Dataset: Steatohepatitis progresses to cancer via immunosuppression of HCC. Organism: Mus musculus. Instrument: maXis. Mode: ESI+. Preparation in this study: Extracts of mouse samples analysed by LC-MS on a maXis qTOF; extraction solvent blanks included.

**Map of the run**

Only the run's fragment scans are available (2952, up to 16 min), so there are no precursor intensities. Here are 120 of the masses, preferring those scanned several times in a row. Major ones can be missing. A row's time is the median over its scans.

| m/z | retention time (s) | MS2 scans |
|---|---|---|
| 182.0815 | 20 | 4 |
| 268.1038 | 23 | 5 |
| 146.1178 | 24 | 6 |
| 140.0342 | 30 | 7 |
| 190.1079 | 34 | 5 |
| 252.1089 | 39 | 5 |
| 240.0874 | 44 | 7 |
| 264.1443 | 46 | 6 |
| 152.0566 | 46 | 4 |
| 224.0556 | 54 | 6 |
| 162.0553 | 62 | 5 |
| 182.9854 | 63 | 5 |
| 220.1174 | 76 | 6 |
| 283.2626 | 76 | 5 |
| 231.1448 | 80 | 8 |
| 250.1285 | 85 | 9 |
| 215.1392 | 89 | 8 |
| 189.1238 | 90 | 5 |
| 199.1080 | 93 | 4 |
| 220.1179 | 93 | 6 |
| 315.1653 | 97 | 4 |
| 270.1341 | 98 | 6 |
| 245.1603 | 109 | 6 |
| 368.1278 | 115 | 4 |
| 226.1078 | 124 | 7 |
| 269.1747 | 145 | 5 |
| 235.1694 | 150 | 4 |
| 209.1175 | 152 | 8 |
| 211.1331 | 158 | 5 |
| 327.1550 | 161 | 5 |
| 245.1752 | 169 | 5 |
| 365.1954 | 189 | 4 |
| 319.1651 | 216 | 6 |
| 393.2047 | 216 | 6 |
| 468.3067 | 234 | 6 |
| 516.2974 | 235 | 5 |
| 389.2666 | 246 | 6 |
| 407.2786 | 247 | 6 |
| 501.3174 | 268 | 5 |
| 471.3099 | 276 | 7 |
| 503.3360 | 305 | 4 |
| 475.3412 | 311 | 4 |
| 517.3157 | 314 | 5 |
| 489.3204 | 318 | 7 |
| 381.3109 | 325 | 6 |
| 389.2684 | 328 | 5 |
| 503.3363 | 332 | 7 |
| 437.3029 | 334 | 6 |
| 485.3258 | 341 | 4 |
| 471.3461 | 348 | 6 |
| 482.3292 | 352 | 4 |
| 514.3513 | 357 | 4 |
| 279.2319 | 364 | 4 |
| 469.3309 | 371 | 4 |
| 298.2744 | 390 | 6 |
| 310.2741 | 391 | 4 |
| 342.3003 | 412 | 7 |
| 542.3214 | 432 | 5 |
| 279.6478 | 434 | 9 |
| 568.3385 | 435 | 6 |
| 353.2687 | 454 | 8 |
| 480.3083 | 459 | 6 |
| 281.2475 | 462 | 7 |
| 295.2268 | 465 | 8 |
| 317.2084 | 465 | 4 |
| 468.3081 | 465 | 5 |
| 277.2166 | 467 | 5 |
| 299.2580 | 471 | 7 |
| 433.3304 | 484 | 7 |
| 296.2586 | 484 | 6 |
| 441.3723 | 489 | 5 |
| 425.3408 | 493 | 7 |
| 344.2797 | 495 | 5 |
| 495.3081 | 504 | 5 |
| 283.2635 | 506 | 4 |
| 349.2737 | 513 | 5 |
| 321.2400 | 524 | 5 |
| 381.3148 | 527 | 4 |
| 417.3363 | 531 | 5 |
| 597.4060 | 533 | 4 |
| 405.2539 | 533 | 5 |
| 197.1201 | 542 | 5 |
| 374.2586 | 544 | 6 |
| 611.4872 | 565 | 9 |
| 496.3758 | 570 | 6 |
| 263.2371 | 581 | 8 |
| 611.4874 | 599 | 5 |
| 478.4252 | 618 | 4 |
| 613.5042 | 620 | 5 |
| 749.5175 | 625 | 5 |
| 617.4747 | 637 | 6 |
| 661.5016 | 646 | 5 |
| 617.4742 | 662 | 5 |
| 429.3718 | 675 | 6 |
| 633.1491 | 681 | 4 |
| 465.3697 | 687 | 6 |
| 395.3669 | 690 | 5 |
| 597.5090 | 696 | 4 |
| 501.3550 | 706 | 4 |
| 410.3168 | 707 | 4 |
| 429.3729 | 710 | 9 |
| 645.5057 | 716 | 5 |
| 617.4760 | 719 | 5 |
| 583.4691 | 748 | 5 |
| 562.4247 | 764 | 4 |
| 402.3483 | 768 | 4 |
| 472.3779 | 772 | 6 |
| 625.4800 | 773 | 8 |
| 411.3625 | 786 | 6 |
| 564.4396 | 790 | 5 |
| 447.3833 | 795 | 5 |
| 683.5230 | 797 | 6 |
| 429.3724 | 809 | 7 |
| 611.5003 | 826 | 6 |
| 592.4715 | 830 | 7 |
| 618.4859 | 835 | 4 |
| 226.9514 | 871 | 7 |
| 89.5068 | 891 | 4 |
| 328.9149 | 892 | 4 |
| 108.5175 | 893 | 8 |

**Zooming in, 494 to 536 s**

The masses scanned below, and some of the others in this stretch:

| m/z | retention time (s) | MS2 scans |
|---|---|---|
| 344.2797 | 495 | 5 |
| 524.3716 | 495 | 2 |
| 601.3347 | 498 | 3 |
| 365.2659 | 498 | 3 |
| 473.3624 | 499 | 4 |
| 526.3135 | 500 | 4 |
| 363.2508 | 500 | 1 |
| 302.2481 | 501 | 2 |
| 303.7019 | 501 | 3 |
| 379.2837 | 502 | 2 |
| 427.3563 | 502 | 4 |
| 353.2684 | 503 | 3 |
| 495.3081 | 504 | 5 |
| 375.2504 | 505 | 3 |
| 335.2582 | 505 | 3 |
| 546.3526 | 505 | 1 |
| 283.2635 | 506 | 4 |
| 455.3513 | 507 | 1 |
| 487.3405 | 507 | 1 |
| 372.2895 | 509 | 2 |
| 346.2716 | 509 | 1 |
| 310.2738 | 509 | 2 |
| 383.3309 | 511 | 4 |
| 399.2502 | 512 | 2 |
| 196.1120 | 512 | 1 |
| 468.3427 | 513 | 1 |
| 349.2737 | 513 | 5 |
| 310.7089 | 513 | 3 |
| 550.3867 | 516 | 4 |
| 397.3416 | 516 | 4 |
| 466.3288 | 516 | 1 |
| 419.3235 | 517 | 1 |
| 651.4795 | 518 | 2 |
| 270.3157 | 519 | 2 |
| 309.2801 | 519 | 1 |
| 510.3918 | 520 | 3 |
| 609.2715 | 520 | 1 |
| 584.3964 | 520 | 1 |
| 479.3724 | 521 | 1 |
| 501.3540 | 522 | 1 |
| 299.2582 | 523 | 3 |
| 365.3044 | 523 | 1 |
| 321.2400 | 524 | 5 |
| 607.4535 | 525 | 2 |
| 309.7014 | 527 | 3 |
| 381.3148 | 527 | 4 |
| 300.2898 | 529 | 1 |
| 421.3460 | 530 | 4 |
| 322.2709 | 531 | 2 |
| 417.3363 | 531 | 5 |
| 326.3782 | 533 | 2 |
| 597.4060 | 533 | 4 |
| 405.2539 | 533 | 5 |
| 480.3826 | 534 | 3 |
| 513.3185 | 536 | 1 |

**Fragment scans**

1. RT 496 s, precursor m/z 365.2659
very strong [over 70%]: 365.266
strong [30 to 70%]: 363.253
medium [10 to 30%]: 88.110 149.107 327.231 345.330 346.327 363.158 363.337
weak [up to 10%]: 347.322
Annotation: Fragments with one fitting formula: 149.107 C9H13N2+.

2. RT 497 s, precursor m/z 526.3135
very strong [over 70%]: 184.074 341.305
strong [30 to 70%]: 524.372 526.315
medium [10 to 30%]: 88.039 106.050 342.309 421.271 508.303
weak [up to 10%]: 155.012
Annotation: A weak lead: LPS 18:0, C24H48NO9P, [M+H]+. Confidence 0.56.
Fragment ions:
  88.039: C3H6NO2+
  106.050: C3H8NO3+
  184.074: C5H15NO4P+
  341.305: C21H41O3+
  421.271: C21H42O6P+
  508.303: C24H47NO8P+
  526.315: C24H49NO9P+ (precursor)

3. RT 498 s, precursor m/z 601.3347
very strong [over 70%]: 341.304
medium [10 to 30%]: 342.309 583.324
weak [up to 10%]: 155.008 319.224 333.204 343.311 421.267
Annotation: Probably LPI 18:0, C27H53O12P, as [M+H]+. This scan alone may not settle the call. Confidence 0.79.
Fragment ions:
  341.304: C21H41O3+
  583.324: C27H52O11P+

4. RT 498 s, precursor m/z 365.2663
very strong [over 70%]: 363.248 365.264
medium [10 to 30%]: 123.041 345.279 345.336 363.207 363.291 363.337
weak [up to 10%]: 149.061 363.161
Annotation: Tentative composition C20H38NaO4+. This ion alone may not settle the call.

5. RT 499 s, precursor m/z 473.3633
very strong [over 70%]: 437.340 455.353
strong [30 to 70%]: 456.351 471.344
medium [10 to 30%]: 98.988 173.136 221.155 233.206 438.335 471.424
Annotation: The ion is C30H49O4+.

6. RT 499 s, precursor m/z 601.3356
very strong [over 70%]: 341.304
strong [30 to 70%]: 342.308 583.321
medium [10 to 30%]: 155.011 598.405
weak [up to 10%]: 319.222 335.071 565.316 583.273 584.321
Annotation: Probably LPI 18:0, C27H53O12P, as [M+H]+. This scan alone may not settle the call. Confidence 0.79.
Fragment ions:
  155.011: C3H8O5P+
  341.304: C21H41O3+
  583.321: C27H52O11P+

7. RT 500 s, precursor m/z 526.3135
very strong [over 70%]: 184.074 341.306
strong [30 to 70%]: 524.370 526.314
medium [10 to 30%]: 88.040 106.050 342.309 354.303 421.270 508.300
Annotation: Probably LPS 18:0, C24H48NO9P, as [M+H]+. Confidence 0.77.
Fragment ions:
  88.040: C3H6NO2+
  106.050: C3H8NO3+
  184.074: C5H15NO4P+
  341.306: C21H41O3+
  421.270: C21H42O6P+
  526.314: C24H49NO9P+ (precursor)

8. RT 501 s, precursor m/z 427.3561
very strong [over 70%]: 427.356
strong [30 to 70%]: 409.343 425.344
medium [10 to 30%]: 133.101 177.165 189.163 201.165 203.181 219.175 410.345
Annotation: The ion is C29H47O2+. This scan alone may not settle the call.

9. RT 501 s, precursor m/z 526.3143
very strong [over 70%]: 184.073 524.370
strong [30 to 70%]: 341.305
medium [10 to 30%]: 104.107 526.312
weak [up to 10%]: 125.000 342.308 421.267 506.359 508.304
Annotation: The ion is C24H49NO9P+. Confidence 1.00. Likely class: Glycerophospholipids.
Fragment ions:
  104.107: C5H14NO+
  125.000: C2H6O4P+
  184.073: C5H15NO4P+
  341.305: C21H41O3+
  508.304: C24H47NO8P+
  526.312: C24H49NO9P+ (precursor)

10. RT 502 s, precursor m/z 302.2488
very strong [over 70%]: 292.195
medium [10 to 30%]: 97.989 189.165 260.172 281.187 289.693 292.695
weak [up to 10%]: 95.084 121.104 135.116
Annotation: Tentative composition C20H32NO+. This scan alone may not settle the call. Some main peaks are unassigned, so the spectrum may be mixed.

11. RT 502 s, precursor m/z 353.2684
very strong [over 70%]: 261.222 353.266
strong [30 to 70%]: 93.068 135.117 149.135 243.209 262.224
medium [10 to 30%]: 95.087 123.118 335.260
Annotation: A weak lead: MG 18:3, C21H36O4, [M+H]+.

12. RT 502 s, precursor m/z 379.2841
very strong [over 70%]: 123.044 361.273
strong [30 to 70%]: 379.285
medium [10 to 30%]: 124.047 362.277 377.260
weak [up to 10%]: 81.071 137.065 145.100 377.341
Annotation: C23H39O4+; most likely C23H38O4 as [M+H]+. No structure assigned. This scan alone may not settle the call. Confidence 0.76.
Fragment ions:
  81.071: C6H9+
  123.044: C7H7O2+
  145.100: C11H13+
  361.273: C23H37O3+
  379.285: C23H39O4+ (precursor)

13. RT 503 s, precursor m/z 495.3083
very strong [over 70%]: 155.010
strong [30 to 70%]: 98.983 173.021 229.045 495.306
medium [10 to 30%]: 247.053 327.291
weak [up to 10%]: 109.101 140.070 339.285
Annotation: C24H48O8P+; most likely C24H47O8P as [M+H]+. No structure assigned. Confidence 0.93. Likely class: Glycerophospholipids. This scan alone may not settle the call.
Fragment ions:
  98.983: H4O4P+
  109.101: C8H13+
  155.010: C3H8O5P+
  173.021: C3H10O6P+
  495.306: C24H48O8P+ (precursor)

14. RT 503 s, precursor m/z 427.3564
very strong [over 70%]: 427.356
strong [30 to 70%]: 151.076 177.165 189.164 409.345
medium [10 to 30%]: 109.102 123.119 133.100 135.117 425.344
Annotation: The ion is C29H47O2+. This scan alone may not settle the call.

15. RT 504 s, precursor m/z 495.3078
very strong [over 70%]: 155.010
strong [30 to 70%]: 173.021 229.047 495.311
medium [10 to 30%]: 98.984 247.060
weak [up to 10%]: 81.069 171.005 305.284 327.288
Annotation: Fragments with one fitting formula: 81.069 C6H9+. Ranked ion formulas (unconfirmed): C29H44NaO5+ 0.09.

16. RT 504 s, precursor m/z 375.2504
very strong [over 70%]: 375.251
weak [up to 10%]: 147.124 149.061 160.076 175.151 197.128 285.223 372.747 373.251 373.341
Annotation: Appears at about the same time as scan 11, and together they fit one molecule, C21H36O4, as [M+H]+ there and [M+Na]+ here. That would make the ion C21H36NaO4+.

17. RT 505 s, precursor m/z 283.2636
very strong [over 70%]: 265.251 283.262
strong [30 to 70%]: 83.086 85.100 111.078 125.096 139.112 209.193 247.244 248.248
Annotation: The ion is C18H35O2+. This scan alone may not settle the call.

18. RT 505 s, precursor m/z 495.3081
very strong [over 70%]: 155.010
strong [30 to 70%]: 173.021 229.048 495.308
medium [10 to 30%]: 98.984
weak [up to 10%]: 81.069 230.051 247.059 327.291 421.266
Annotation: Probably LPG O-18:2, C24H47O8P, as [M+H]+. Confidence 0.73.
Fragment ions:
  81.069: C6H9+
  98.984: H4O4P+
  155.010: C3H8O5P+
  173.021: C3H10O6P+
  229.048: C6H14O7P+
  495.308: C24H48O8P+ (precursor)

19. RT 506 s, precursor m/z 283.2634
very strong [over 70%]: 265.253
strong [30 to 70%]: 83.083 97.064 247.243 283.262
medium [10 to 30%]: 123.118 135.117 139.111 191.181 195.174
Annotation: C18H35O2+; most likely C18H34O2 as [M+H]+. No structure assigned. This scan alone may not settle the call. Confidence 0.79.
Fragment ions:
  135.117: C10H15+
  139.111: C9H15O+
  195.174: C13H23O+
  247.243: C18H31+
  265.253: C18H33O+
  283.262: C18H35O2+ (precursor)

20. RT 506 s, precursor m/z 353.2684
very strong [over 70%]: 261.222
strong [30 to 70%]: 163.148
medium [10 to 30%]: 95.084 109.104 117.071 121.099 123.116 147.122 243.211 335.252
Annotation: Fragments with one fitting formula: 163.148 C12H19+, 123.116 C9H15+. Ranked ion formulas (unconfirmed): C21H37O4+ 0.24.

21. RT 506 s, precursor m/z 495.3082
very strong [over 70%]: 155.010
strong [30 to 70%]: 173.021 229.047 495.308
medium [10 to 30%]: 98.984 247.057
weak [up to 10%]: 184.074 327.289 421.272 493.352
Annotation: Probably LPG O-18:2, C24H47O8P, as [M+H]+. Confidence 0.73.
Fragment ions:
  98.984: H4O4P+
  155.010: C3H8O5P+
  173.021: C3H10O6P+
  229.047: C6H14O7P+
  247.057: C6H16O8P+
  327.289: C20H39O3+
  421.272: C21H42O6P+
  495.308: C24H48O8P+ (precursor)

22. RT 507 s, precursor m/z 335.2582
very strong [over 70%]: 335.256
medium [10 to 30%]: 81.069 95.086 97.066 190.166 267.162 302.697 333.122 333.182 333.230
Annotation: Fragments with one fitting formula: 95.086 C7H11+.

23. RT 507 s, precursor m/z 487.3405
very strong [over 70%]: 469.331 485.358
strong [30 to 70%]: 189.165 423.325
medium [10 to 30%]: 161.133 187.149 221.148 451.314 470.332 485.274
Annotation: Tentative composition C30H47O5+.

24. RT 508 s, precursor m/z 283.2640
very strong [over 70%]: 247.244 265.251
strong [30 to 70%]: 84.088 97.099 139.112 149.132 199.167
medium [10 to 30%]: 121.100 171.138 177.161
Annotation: The ion is C18H35O2+.

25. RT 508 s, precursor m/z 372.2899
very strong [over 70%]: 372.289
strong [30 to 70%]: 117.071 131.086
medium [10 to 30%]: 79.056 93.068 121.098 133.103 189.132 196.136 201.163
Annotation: The ion is C24H38NO2+.

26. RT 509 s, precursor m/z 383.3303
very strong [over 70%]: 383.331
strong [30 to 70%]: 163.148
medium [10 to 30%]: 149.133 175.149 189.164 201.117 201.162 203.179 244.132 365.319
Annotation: The ion is C27H43O+. Confidence 1.00.
Fragment ions:
  149.133: C11H17+
  163.148: C12H19+
  175.149: C13H19+
  189.164: C14H21+
  203.179: C15H23+
  365.319: C27H41+
  383.331: C27H43O+ (precursor)

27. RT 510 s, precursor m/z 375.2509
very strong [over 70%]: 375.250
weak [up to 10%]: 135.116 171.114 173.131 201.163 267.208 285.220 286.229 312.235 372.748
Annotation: Elutes with scan 11, and together they fit one molecule, C21H36O4, as [M+H]+ there and [M+Na]+ here. The ion is then C21H36NaO4+.
Fragment ions:
  135.116: C10H15+
  201.163: C15H21+
  285.220: C20H29O+
  286.229: C20H30O+•
  375.250: C21H36NaO4+ (precursor)

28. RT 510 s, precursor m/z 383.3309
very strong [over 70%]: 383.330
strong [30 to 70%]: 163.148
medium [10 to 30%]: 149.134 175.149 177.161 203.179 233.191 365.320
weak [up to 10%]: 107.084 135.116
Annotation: C27H43O+; most likely C27H42O as [M+H]+. No structure assigned. Confidence 0.70.
Fragment ions:
  135.116: C10H15+
  163.148: C12H19+
  203.179: C15H23+
  233.191: C16H25O+
  365.320: C27H41+

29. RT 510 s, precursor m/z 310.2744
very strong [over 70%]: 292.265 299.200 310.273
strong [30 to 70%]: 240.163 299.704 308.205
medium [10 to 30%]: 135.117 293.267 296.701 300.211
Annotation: The ion is C19H36NO2+. Some main peaks are unassigned, so the spectrum may be mixed.

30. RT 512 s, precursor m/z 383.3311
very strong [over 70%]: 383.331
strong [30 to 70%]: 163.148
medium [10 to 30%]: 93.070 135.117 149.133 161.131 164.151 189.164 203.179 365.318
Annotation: C27H43O+; most likely C27H42O as [M+H]+. No structure assigned. Confidence 0.70.
Fragment ions:
  93.070: C7H9+
  135.117: C10H15+
  149.133: C11H17+
  163.148: C12H19+
  189.164: C14H21+
  203.179: C15H23+
  383.331: C27H43O+ (precursor)

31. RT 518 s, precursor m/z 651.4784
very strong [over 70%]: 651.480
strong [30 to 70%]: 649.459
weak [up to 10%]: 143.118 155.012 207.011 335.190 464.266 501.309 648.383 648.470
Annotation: Fragments with one fitting formula: 143.118 C7H15N2O+.

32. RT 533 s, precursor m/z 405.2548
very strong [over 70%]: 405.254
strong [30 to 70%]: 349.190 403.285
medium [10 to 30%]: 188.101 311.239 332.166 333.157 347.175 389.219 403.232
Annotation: No confident match or formula.

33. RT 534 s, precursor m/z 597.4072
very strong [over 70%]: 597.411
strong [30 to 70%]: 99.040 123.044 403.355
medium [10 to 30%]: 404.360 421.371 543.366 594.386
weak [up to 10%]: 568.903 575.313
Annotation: Fragments with one fitting formula: 123.044 C7H7O2+.

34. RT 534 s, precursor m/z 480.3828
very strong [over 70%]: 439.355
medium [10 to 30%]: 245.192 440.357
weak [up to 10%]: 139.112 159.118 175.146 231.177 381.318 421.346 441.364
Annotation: Fragments with one fitting formula: 139.112 C9H15O+.

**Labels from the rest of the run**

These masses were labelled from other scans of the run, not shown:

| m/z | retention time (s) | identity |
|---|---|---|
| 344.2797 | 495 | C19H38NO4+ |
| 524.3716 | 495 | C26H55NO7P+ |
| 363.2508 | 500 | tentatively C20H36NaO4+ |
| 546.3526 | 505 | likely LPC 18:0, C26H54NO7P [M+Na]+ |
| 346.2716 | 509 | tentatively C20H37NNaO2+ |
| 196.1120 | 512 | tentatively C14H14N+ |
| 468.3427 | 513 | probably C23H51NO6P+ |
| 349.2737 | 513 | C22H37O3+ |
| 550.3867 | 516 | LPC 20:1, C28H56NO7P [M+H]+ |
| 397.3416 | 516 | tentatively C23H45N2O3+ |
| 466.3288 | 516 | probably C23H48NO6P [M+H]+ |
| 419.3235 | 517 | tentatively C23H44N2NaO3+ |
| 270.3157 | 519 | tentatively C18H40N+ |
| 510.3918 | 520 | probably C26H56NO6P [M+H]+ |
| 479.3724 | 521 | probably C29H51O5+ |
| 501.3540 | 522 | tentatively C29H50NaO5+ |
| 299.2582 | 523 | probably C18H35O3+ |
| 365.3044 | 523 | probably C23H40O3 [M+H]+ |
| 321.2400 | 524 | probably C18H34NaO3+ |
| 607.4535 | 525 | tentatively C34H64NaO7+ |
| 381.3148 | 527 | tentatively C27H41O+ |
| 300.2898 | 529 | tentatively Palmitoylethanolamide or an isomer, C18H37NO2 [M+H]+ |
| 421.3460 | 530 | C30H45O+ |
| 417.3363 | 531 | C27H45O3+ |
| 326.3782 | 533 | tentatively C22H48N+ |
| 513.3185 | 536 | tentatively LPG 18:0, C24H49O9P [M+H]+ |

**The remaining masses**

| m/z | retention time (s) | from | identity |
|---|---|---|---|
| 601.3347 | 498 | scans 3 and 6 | likely LPI 18:0, C27H53O12P [M+H]+ |
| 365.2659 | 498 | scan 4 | tentatively C20H38NaO4+ |
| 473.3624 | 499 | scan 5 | probably C30H49O4+ |
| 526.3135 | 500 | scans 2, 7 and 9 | likely LPS 18:0, C24H48NO9P [M+H]+ |
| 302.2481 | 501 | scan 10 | tentatively C20H32NO+ (the spectrum may be mixed) |
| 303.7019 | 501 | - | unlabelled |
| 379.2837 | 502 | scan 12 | probably C23H38O4 [M+H]+ |
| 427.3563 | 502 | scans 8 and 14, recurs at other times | probably C29H47O2+ (perhaps background, or a peak's tail) |
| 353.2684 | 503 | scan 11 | tentatively MG 18:3, C21H36O4 [M+H]+ |
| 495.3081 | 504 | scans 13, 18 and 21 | likely LPG O-18:2, C24H47O8P [M+H]+ |
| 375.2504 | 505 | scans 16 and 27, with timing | probably [M+Na]+ of the molecule that gives 353.2684 (tentatively MG 18:3) |
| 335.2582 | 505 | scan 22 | unlabelled |
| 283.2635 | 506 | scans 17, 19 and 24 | probably C18H34O2 [M+H]+ |
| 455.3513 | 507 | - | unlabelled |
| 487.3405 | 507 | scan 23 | tentatively C30H47O5+ |
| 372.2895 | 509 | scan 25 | probably C24H38NO2+ |
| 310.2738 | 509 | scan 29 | probably C19H36NO2+ (the spectrum may be mixed) |
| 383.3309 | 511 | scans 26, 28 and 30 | probably C27H42O [M+H]+ |
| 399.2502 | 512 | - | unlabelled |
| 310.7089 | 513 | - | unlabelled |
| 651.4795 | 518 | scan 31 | unlabelled |
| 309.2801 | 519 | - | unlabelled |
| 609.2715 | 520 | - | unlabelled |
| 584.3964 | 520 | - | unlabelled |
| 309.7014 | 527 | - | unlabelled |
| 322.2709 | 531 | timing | probably [M+Na]+ of the molecule that gives 300.2898 (tentatively Palmitoylethanolamide or an isomer) |
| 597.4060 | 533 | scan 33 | unlabelled |
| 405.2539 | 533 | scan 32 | unlabelled |
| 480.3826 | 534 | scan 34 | unlabelled |

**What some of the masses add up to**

- At 503 s, 2 masses probably come from one molecule, tentatively MG 18:3 (C21H36O4): 353.2684 [M+H]+ and 375.2504 [M+Na]+.
- At 529 s, 2 masses probably come from one molecule, tentatively Palmitoylethanolamide or an isomer (C18H37NO2): 300.2898 [M+H]+ and 322.2709 [M+Na]+.